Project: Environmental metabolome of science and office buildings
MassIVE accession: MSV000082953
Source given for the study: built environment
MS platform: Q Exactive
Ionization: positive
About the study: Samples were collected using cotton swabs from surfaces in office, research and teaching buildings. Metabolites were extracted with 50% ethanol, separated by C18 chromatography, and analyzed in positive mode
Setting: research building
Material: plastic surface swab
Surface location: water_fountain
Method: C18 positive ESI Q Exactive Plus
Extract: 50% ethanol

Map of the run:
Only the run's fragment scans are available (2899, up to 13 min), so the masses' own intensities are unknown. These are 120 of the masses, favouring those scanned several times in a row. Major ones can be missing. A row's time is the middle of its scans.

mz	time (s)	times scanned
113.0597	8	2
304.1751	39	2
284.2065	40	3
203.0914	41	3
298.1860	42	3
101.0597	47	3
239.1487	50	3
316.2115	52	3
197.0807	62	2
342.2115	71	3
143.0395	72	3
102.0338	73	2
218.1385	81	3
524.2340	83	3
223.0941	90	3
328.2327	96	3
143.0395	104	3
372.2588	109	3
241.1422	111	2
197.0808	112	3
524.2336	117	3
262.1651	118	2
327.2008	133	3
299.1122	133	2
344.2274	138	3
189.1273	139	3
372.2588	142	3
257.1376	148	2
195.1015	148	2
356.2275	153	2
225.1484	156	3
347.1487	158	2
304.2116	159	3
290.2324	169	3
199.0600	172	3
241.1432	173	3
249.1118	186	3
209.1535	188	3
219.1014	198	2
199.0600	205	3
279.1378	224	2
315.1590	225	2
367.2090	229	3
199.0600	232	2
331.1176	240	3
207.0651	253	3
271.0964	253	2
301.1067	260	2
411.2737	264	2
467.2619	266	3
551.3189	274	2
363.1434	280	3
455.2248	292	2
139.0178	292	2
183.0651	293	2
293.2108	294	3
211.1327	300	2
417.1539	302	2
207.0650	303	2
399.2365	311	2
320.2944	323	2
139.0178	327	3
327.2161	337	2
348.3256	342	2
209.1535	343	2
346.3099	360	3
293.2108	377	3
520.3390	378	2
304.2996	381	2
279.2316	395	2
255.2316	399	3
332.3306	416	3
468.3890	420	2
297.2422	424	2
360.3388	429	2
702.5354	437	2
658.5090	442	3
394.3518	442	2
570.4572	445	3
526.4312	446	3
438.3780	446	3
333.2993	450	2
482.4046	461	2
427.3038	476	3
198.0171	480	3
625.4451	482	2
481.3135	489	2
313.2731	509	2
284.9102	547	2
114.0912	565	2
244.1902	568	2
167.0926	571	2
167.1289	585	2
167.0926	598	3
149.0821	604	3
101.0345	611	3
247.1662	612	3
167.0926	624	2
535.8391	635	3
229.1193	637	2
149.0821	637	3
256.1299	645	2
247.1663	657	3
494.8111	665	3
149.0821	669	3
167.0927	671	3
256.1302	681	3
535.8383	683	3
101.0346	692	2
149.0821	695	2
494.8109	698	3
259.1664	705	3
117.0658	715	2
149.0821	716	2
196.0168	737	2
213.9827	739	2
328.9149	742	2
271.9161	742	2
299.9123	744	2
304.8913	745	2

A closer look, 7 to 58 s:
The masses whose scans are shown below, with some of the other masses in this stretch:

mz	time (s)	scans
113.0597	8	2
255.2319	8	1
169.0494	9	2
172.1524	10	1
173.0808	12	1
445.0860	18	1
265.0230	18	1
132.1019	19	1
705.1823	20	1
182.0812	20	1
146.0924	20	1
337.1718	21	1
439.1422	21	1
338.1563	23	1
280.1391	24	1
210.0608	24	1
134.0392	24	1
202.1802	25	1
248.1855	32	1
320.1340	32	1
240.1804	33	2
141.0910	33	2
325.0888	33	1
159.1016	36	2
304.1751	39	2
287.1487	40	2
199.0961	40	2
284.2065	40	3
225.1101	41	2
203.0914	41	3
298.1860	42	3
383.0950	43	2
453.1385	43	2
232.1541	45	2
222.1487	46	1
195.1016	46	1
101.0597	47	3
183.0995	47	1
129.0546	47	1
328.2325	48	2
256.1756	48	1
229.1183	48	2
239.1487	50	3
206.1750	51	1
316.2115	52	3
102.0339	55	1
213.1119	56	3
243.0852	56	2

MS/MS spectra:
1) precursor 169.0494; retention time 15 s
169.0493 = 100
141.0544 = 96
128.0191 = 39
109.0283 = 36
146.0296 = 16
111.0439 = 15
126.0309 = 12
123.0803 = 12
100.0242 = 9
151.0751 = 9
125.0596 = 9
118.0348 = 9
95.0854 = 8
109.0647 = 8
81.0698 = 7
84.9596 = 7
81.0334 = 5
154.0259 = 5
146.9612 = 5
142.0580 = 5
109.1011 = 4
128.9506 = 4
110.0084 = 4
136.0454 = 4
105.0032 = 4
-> The ion is C8H9O4+.
Fragment ions:
- 81.0334: C5H5O+ (C3H4O3 lost)
- 81.0698: C6H9+ (C2O4 lost)
- 109.0283: C6H5O2+ (C2H4O2 lost)
- 111.0439: C6H7O2+ (C2H2O2 lost)
- 125.0596: C7H9O2+ (CO2 lost)
- 126.0309: C6H6O3+•
- 141.0544: C7H9O3+ (CO lost)
- 169.0493: C8H9O4+ precursor

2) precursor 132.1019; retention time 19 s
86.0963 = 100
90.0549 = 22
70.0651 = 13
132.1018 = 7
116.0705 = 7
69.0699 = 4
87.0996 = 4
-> The ion is C6H14NO2+. Likely class: Carboxylic acids and derivatives.
Fragment ions:
- 69.0699: C5H9+ (CH5NO2 lost)
- 70.0651: C4H8N+ (C2H6O2 lost)
- 86.0963: C5H12N+ (CH2O2 lost)
- 90.0549: C3H8NO2+ (C3H6 lost)
- 116.0705: C5H10NO2+ (CH4 lost)
- 132.1018: C6H14NO2+ precursor

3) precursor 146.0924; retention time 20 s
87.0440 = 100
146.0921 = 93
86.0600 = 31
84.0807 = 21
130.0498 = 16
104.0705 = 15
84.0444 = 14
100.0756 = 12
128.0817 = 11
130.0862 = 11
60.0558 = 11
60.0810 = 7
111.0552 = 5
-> [M+H]+ of C5H11N3O2. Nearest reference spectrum 4-guanidinobutanoic acid, NC(N)=NCCCC(=O)O; the fit is partial, so an isomer is as likely. Compound class: Organic acids and derivatives > Carboxylic acids and derivatives.
Fragment ions:
- 60.0810: C3H10N+ (C2H2N2O2 lost)
- 86.0600: C4H8NO+ (CH4N2O lost)
- 87.0440: C4H7O2+ (CH5N3 lost)
- 104.0705: C4H10NO2+ (CH2N2 lost)
- 111.0552: C5H7N2O+ (H2O + NH3 lost)
- 128.0817: C5H10N3O+ (H2O lost)
- 146.0921: C5H12N3O2+ precursor

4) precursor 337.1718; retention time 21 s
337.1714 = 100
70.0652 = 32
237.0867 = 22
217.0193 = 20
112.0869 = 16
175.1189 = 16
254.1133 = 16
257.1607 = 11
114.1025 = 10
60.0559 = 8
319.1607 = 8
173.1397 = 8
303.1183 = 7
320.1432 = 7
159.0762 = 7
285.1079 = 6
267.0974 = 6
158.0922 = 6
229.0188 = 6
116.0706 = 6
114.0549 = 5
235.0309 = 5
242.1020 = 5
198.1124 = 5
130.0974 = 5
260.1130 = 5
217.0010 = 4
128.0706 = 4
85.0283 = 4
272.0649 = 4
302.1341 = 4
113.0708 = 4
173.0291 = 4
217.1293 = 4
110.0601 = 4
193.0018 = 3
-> Ion C12H25N4O7+, likely [M+H]+ of C12H24N4O7; structure open.
Fragment ions:
- 70.0652: C4H8N+
- 85.0283: C4H5O2+
- 110.0601: C6H8NO+
- 112.0869: C5H10N3+
- 113.0708: C5H9N2O+
- 114.0549: C5H8NO2+
- 114.1025: C5H12N3+
- 116.0706: C5H10NO2+
- 128.0706: C6H10NO2+
- 130.0974: C5H12N3O+
- 158.0922: C6H12N3O2+
- 159.0762: C6H11N2O3+
- 173.1397: C7H17N4O+
- 175.1189: C6H15N4O2+
- 198.1124: C10H16NO3+
- 217.1293: C8H17N4O3+
- 237.0867: C11H13N2O4+
- 242.1020: C11H16NO5+
- 254.1133: C11H16N3O4+
- 257.1607: C11H21N4O3+ (CH4O4 lost)
- 260.1130: C11H18NO6+ (CH7N3O lost)
- 302.1341: C12H20N3O6+ (H2O + NH3 lost)
- 319.1607: C12H23N4O6+ (H2O lost)
- 337.1714: C12H25N4O7+ precursor

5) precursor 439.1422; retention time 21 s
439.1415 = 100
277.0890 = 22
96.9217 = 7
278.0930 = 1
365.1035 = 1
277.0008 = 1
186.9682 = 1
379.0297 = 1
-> Ion C15H28NaO13+, likely [M+Na]+ of C15H28O13; structure open. Likely class: Glycerolipids.
Fragment ions:
- 277.0890: C9H18NaO8+
- 439.1415: C15H28NaO13+ precursor

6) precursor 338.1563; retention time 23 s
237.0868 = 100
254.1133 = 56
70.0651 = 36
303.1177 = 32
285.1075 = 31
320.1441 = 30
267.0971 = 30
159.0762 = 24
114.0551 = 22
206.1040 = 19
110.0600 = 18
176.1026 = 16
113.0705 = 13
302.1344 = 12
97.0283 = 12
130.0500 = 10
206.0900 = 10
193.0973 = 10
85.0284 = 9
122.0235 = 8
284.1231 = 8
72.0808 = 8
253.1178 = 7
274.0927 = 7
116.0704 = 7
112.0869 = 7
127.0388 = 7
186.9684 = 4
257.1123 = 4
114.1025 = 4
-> Ion C12H24N3O8+, likely [M+H]+ of C12H23N3O8; structure open.
Structure candidates for C12H23N3O8 [M+H]+, most likely first:
- 0.12 NC(=O)NCCCC(NCC(=O)C(O)C(O)C(O)CO)C(=O)O (in silico)
- 0.03 NC(=O)NCCCC(NCC1(O)OC(CO)C(O)C1O)C(=O)O (in silico)
- 0.85 other
Fragment ions:
- 70.0651: C4H8N+
- 72.0808: C4H10N+
- 85.0284: C4H5O2+
- 97.0283: C5H5O2+
- 110.0600: C6H8NO+
- 112.0869: C5H10N3+
- 113.0705: C5H9N2O+
- 114.0551: C5H8NO2+
- 114.1025: C5H12N3+
- 116.0704: C5H10NO2+
- 122.0235: C6H4NO2+
- 127.0388: C6H7O3+
- 130.0500: C5H8NO3+
- 159.0762: C6H11N2O3+
- 176.1026: C6H14N3O3+
- 193.0973: C10H13N2O2+
- 206.1040: C11H14N2O2+•
- 237.0868: C11H13N2O4+
- 254.1133: C11H16N3O4+
- 257.1123: C11H17N2O5+
- 267.0971: C12H15N2O5+
- 274.0927: C11H16NO7+
- 284.1231: C12H18N3O5+ (3 H2O lost)
- 285.1075: C12H17N2O6+ (2 H2O + NH3 lost)
- 302.1344: C12H20N3O6+ (2 H2O lost)
- 303.1177: C12H19N2O7+ (H2O + NH3 lost)
- 320.1441: C12H22N3O7+ (H2O lost)

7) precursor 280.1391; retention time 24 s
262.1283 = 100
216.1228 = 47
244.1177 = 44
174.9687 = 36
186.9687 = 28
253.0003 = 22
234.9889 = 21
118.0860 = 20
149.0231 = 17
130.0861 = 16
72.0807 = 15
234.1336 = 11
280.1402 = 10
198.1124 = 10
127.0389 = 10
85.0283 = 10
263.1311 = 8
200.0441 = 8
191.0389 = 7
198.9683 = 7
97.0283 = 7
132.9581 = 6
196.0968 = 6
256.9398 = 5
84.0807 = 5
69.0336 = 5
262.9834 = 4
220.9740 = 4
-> Ion C11H22NO7+, likely [M+H]+ of C11H21NO7; structure open. Likely class: Carboxylic acids and derivatives.
Structure candidates for C11H21NO7 [M+H]+, most likely first:
- 0.15 N-(1-Deoxy-1-fructosyl)valine, CC(C)C(NCC1(O)OC(CO)C(O)C1O)C(=O)O
- 0.08 CC(C)C(NCC(=O)C(O)C(O)C(O)CO)C(=O)O
- 0.07 N-(1-deoxy-fructopyranos-1-yl)-valine betaine, CC(C)C(NCC1(O)OCC(O)C(O)C1O)C(=O)O
- 0.70 other
Fragment ions:
- 69.0336: C4H5O+
- 72.0807: C4H10N+
- 84.0807: C5H10N+
- 85.0283: C4H5O2+
- 97.0283: C5H5O2+
- 118.0860: C5H12NO2+
- 127.0389: C6H7O3+
- 130.0861: C6H12NO2+
- 149.0231: C8H5O3+
- 196.0968: C10H14NO3+
- 198.1124: C10H16NO3+
- 216.1228: C10H18NO4+ (CH2O2 + H2O lost)
- 234.1336: C10H20NO5+ (CH2O2 lost)
- 244.1177: C11H18NO5+ (2 H2O lost)
- 262.1283: C11H20NO6+ (H2O lost)
- 280.1402: C11H22NO7+ precursor

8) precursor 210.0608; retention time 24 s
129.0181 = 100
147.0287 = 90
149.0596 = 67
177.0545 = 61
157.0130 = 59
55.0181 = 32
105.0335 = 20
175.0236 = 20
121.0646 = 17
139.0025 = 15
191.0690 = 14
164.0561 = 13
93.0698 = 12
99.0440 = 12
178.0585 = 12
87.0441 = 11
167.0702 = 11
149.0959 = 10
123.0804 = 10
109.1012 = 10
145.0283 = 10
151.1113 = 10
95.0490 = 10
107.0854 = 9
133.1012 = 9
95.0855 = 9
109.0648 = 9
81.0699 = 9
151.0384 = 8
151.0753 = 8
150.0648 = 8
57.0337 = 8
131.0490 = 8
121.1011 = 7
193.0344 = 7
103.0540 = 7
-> Ion C6H12NO7+, likely [M+NH4]+ of C6H8O7; structure open.
Structure candidates for C6H8O7 [M+NH4]+, most likely first:
- 0.28 Citric acid, O=C(O)CC(O)(CC(=O)O)C(=O)O
- 0.06 1-hydroxypropane-1,1,3-tricarboxylic acid, O=C(O)CCC(O)(C(=O)O)C(=O)O
- 0.03 2-(dioxiran-3-ylmethyl)-2-hydroxybutanedioic acid, O=C(O)CC(O)(CC1OO1)C(=O)O
- 0.63 other
Fragment ions:
- 55.0181: C3H3O+
- 57.0337: C3H5O+
- 87.0441: C4H7O2+
- 99.0440: C5H7O2+
- 129.0181: C5H5O4+
- 147.0287: C5H7O5+ (CH5NO2 lost)
- 157.0130: C6H5O5+ (2 H2O + NH3 lost)
- 164.0561: C5H10NO5+ (CH2O2 lost)
- 175.0236: C6H7O6+ (H2O + NH3 lost)
- 193.0344: C6H9O7+ (NH3 lost)

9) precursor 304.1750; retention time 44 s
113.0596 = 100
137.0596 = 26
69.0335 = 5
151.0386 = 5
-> Likely C=C(C)C(=O)OCCOCCOCCOC(=O)C(=C)C (C14H22O6, [M+NH4]+). Likely class: Carboxylic acids and derivatives.
Structure candidates for C14H22O6 [M+NH4]+, most likely first:
- 0.76 C=C(C)C(=O)OCCOCCOCCOC(=O)C(=C)C
- 0.24 other
Fragment ions:
- 69.0335: C4H5O+
- 113.0596: C6H9O2+
- 137.0596: C8H9O2+
- 151.0386: C8H7O3+

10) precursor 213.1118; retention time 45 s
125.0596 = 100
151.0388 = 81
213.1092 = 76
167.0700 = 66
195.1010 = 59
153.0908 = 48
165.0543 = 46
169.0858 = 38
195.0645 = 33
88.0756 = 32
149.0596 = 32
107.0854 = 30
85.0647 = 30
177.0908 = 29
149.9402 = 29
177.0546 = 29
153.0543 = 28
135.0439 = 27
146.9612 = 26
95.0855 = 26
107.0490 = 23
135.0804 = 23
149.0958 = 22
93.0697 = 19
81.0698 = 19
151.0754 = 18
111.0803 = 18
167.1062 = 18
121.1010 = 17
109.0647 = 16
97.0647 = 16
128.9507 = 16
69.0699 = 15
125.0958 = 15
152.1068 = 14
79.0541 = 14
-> Neutral losses: H2O to 195.1010, 2 H2O to 177.0908, C2H6O to 167.0700, C2H4O2 to 153.0908. Small ions: 169.0858 C9H13O3+, 153.0543 C8H9O3+, 152.1068 C9H14NO+, 151.0754 C9H11O2+, 149.0958 C10H13O+, 135.0804 C9H11O+, 125.0958 C8H13O+, 125.0596 C7H9O2+, 121.1010 C9H13+, 111.0803 C7H11O+, 109.0647 C7H9O+, 107.0854 C8H11+, 107.0490 C7H7O+, 97.0647 C6H9O+, 95.0855 C7H11+, 93.0697 C7H9+, 88.0756 C4H10NO+, 85.0647 C5H9O+, 81.0698 C6H9+, 79.0541 C6H7+, 69.0699 C5H9+. No formula scored well. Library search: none.

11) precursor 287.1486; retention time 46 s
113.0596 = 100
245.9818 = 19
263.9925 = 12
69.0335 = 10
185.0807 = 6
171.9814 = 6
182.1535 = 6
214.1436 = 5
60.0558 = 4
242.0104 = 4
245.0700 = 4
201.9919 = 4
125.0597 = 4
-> Appears at about the same time as scan 9, and together they fit one molecule, C14H22O6, as [M+NH4]+ there and [M+H]+ here. So this ion is probably C14H23O6+.
Structure candidates for C14H22O6 [M+H]+, most likely first:
- 0.44 C=C(C)C(=O)OCCOCCOCCOC(=O)C(=C)C
- 0.56 other
Fragment ions:
- 69.0335: C4H5O+
- 113.0596: C6H9O2+
- 125.0597: C7H9O2+
- 185.0807: C9H13O4+

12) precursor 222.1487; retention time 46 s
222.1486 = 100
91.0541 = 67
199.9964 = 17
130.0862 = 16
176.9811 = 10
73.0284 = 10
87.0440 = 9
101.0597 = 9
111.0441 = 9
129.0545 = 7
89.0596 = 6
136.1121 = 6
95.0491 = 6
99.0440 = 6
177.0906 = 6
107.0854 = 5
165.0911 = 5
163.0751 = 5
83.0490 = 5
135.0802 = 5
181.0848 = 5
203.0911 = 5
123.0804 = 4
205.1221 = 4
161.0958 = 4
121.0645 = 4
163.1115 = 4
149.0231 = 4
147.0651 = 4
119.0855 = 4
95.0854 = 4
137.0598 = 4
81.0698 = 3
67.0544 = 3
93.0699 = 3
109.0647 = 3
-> The ion is C13H20NO2+. Possibly formed in the source.
Fragment ions:
- 67.0544: C5H7+
- 73.0284: C3H5O2+
- 81.0698: C6H9+
- 83.0490: C5H7O+
- 87.0440: C4H7O2+
- 91.0541: C7H7+
- 93.0699: C7H9+
- 95.0491: C6H7O+
- 95.0854: C7H11+
- 99.0440: C5H7O2+
- 101.0597: C5H9O2+
- 107.0854: C8H11+
- 109.0647: C7H9O+
- 111.0441: C6H7O2+
- 119.0855: C9H11+
- 121.0645: C8H9O+
- 123.0804: C8H11O+ (C5H9NO lost)
- 130.0862: C6H12NO2+ (C7H8 lost)
- 135.0802: C9H11O+ (C4H9NO lost)
- 136.1121: C9H14N+ (C4H6O2 lost)
- 137.0598: C8H9O2+ (C5H11N lost)
- 161.0958: C11H13O+ (C2H7NO lost)
- 163.0751: C10H11O2+ (C3H9N lost)
- 163.1115: C11H15O+ (C2H5NO lost)
- 165.0911: C10H13O2+ (C3H7N lost)
- 177.0906: C11H13O2+ (C2H7N lost)
- 205.1221: C13H17O2+ (NH3 lost)
- 222.1486: C13H20NO2+ precursor

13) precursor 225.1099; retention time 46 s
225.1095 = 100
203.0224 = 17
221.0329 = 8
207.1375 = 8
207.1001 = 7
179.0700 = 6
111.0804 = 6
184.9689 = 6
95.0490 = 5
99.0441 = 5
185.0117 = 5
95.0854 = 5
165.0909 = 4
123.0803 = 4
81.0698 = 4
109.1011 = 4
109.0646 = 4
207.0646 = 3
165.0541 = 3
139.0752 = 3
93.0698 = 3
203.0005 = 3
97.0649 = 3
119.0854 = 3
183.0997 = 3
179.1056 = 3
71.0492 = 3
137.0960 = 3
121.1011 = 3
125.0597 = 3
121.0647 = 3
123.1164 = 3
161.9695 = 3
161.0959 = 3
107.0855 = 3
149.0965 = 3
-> Ion formula probably C10H18NaO4+. A better scan would help confirm this.
Fragment ions:
- 71.0492: C4H7O+
- 81.0698: C6H9+
- 93.0698: C7H9+
- 95.0490: C6H7O+
- 95.0854: C7H11+
- 97.0649: C6H9O+
- 99.0441: C5H7O2+
- 107.0855: C8H11+
- 109.0646: C7H9O+
- 109.1011: C8H13+
- 111.0804: C7H11O+
- 119.0854: C9H11+
- 121.0647: C8H9O+
- 121.1011: C9H13+
- 123.0803: C8H11O+
- 123.1164: C9H15+
- 125.0597: C7H9O2+
- 137.0960: C9H13O+
- 139.0752: C8H11O2+
- 149.0965: C10H13O+
- 165.0909: C10H13O2+
- 183.0997: C8H16NaO3+ (C2H2O lost)
- 225.1095: C10H18NaO4+ precursor

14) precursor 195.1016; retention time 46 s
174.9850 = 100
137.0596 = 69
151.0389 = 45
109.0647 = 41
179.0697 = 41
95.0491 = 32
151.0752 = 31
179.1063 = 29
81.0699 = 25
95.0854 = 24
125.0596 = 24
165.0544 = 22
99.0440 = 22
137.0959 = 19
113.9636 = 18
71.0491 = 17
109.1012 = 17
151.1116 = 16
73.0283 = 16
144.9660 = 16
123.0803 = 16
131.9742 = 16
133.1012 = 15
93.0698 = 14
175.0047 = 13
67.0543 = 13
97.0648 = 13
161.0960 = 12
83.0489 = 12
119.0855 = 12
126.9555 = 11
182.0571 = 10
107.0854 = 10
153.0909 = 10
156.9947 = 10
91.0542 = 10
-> The ion is C11H15O3+.
Fragment ions:
- 67.0543: C5H7+
- 71.0491: C4H7O+
- 73.0283: C3H5O2+
- 81.0699: C6H9+
- 83.0489: C5H7O+
- 91.0542: C7H7+
- 93.0698: C7H9+
- 95.0491: C6H7O+
- 95.0854: C7H11+
- 97.0648: C6H9O+ (C5H6O2 lost)
- 99.0440: C5H7O2+ (C6H8O lost)
- 107.0854: C8H11+ (C3H4O3 lost)
- 109.0647: C7H9O+ (C4H6O2 lost)
- 109.1012: C8H13+ (C3H2O3 lost)
- 119.0855: C9H11+ (C2H4O3 lost)
- 123.0803: C8H11O+ (C3H4O2 lost)
- 125.0596: C7H9O2+ (C4H6O lost)
- 133.1012: C10H13+ (CH2O3 lost)
- 137.0596: C8H9O2+ (C3H6O lost)
- 137.0959: C9H13O+ (C2H2O2 lost)
- 151.0389: C8H7O3+ (C3H8 lost)
- 151.0752: C9H11O2+ (C2H4O lost)
- 151.1116: C10H15O+ (CO2 lost)
- 153.0909: C9H13O2+ (C2H2O lost)
- 165.0544: C9H9O3+ (C2H6 lost)
- 179.0697: C10H11O3+ (CH4 lost)

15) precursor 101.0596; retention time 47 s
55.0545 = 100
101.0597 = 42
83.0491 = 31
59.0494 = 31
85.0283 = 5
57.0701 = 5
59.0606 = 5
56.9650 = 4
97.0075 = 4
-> [M+H]+ of C5H8O2; probably 5-valerolactone, O=C1CCCCO1 or a near isomer. Likely class: Lactones.
Structure candidates for C5H8O2 [M+H]+, most likely first:
- 0.49 5-valerolactone, O=C1CCCCO1
- 0.04 Gamma-Valerolactone, CC1CCC(=O)O1
- 0.47 other
Fragment ions:
- 55.0545: C4H7+ (CH2O2 lost)
- 57.0701: C4H9+ (CO2 lost)
- 59.0494: C3H7O+ (C2H2O lost)
- 83.0491: C5H7O+ (H2O lost)
- 85.0283: C4H5O2+ (CH4 lost)
- 101.0597: C5H9O2+ precursor

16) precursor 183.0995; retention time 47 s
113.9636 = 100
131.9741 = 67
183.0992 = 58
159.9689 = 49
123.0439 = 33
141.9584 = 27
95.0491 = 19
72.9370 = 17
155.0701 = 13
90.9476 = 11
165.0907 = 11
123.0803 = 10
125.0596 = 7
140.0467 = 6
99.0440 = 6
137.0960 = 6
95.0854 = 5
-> Ion formula probably C6H11N6O+. A better scan would help confirm this. Some main peaks are unassigned, so the spectrum may be mixed.

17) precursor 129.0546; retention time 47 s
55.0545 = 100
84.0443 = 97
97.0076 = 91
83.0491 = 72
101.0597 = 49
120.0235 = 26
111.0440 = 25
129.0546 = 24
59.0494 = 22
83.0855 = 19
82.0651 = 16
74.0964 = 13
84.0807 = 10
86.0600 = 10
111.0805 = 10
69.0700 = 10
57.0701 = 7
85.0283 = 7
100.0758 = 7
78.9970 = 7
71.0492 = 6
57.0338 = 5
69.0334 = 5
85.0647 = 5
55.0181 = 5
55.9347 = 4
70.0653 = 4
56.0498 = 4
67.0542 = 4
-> Neutral losses: H2O to 111.0440, CO to 101.0597, CH2O2 to 83.0491, C2H2O3 to 55.0545. Small ions: 111.0440 C6H7O2+, 101.0597 C5H9O2+, 85.0283 C4H5O2+, 84.0443 C4H6NO+, 83.0491 C5H7O+, 71.0492 C4H7O+, 69.0700 C5H9+, 69.0334 C4H5O+, 59.0494 C3H7O+, 57.0701 C4H9+, 57.0338 C3H5O+, 55.0545 C4H7+. Possible markers: 84.0443 (glutamate or glutamine fragment). No formula scored well. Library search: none.

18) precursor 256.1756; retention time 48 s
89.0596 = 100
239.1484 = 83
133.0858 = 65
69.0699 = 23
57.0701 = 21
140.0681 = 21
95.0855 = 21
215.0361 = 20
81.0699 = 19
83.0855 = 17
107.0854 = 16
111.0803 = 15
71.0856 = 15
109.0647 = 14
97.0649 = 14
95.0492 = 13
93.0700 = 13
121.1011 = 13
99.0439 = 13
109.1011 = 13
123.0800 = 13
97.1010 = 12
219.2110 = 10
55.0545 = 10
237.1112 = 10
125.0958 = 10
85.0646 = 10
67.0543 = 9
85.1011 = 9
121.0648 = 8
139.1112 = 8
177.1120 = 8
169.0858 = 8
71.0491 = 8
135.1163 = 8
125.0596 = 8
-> Tentatively pentaethylene glycol, OCCOCCOCCOCCOCCO (C10H22O6, [M+NH4]+).
Structure candidates for C10H22O6 [M+NH4]+, most likely first:
- 0.61 pentaethylene glycol, OCCOCCOCCOCCOCCO
- 0.39 other
Fragment ions:
- 55.0545: C4H7+
- 57.0701: C4H9+
- 67.0543: C5H7+
- 69.0699: C5H9+
- 71.0491: C4H7O+
- 71.0856: C5H11+
- 81.0699: C6H9+
- 83.0855: C6H11+
- 85.0646: C5H9O+
- 85.1011: C6H13+
- 89.0596: C4H9O2+
- 93.0700: C7H9+
- 95.0492: C6H7O+
- 95.0855: C7H11+
- 97.0649: C6H9O+
- 97.1010: C7H13+
- 99.0439: C5H7O2+
- 107.0854: C8H11+
- 109.0647: C7H9O+
- 109.1011: C8H13+
- 111.0803: C7H11O+
- 121.0648: C8H9O+
- 121.1011: C9H13+
- 123.0800: C8H11O+
- 125.0596: C7H9O2+
- 125.0958: C8H13O+
- 133.0858: C6H13O3+
- 139.1112: C9H15O+
- 177.1120: C8H17O4+
- 239.1484: C10H23O6+ (NH3 lost)

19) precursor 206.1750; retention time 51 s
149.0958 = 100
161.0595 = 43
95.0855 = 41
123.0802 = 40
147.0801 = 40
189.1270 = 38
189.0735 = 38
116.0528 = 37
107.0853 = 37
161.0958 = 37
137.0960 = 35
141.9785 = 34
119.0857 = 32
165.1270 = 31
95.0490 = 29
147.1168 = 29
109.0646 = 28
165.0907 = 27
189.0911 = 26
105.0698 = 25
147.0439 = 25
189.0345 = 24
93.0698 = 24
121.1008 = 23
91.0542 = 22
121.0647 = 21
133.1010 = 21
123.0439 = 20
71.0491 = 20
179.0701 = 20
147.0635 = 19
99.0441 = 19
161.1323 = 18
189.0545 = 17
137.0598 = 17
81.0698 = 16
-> Ion formula probably C10H24NO3+. Another ion of the same compound would help confirm this. Some main peaks are unassigned, so the spectrum may be mixed.

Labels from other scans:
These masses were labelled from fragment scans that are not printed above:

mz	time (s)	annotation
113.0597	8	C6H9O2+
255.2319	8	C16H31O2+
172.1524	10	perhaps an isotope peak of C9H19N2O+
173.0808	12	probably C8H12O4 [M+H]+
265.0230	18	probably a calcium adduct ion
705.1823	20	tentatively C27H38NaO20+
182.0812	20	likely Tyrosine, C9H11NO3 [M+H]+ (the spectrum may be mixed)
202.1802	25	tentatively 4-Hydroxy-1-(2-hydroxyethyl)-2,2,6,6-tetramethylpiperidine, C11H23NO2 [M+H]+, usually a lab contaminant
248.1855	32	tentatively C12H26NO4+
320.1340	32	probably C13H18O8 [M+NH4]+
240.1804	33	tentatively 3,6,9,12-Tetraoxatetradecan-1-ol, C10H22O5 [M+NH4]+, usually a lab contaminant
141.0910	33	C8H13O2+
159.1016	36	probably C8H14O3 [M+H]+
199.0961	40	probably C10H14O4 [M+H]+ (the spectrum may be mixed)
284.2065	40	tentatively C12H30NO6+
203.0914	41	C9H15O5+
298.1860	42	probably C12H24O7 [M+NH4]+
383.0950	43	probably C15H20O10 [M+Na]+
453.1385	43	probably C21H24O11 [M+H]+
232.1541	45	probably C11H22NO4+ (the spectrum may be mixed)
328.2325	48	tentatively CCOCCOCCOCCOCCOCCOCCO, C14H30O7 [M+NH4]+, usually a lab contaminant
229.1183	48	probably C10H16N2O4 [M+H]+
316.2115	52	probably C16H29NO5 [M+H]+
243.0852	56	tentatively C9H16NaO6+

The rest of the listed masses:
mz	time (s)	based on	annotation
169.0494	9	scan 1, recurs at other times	C8H9O4+ (perhaps background, or a peak's tail)
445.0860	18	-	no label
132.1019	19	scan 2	C6H14NO2+
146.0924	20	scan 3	tentatively 4-guanidinobutanoic acid or an isomer, C5H11N3O2 [M+H]+
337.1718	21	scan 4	probably C12H24N4O7 [M+H]+
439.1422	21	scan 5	probably C15H28O13 [M+Na]+
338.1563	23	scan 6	probably C12H23N3O8 [M+H]+
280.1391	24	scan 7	probably C11H21NO7 [M+H]+
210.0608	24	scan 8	probably C6H8O7 [M+NH4]+
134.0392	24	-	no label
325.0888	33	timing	probably [M+Na]+ of the molecule that gives 320.1340 (C13H18O8)
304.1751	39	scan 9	likely C=C(C)C(=O)OCCOCCOCCOC(=O)C(=C)C, C14H22O6 [M+NH4]+, usually a lab contaminant
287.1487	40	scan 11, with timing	probably [M+H]+ of the molecule that gives 304.1751 (likely C=C(C)C(=O)OCCOCCOCCOC(=O)C(=C)C), usually a lab contaminant
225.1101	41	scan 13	tentatively C10H18NaO4+
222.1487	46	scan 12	C13H20NO2+
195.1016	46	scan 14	C11H15O3+
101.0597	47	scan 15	likely 5-valerolactone or an isomer, C5H8O2 [M+H]+
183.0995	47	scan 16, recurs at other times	tentatively C6H11N6O+ (the spectrum may be mixed) (perhaps background, or a peak's tail)
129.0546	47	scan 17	no label
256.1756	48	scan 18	tentatively pentaethylene glycol, C10H22O6 [M+NH4]+, usually a lab contaminant
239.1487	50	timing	probably [M+H]+ of the molecule that gives 256.1756 (tentatively pentaethylene glycol), usually a lab contaminant
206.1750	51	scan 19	tentatively C10H24NO3+ (the spectrum may be mixed)
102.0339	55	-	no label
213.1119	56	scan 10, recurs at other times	no label (perhaps background, or a peak's tail)

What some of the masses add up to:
- At 32 s, 2 masses probably come from one molecule, C13H18O8: 320.1340 [M+NH4]+ and 325.0888 [M+Na]+.
- At 39 s, 2 masses probably come from one molecule, likely C=C(C)C(=O)OCCOCCOCCOC(=O)C(=C)C (C14H22O6), usually a lab contaminant: 304.1751 [M+NH4]+ and 287.1487 [M+H]+.
- At 48 s, 2 masses probably come from one molecule, tentatively pentaethylene glycol (C10H22O6), usually a lab contaminant: 256.1756 [M+NH4]+ and 239.1487 [M+H]+.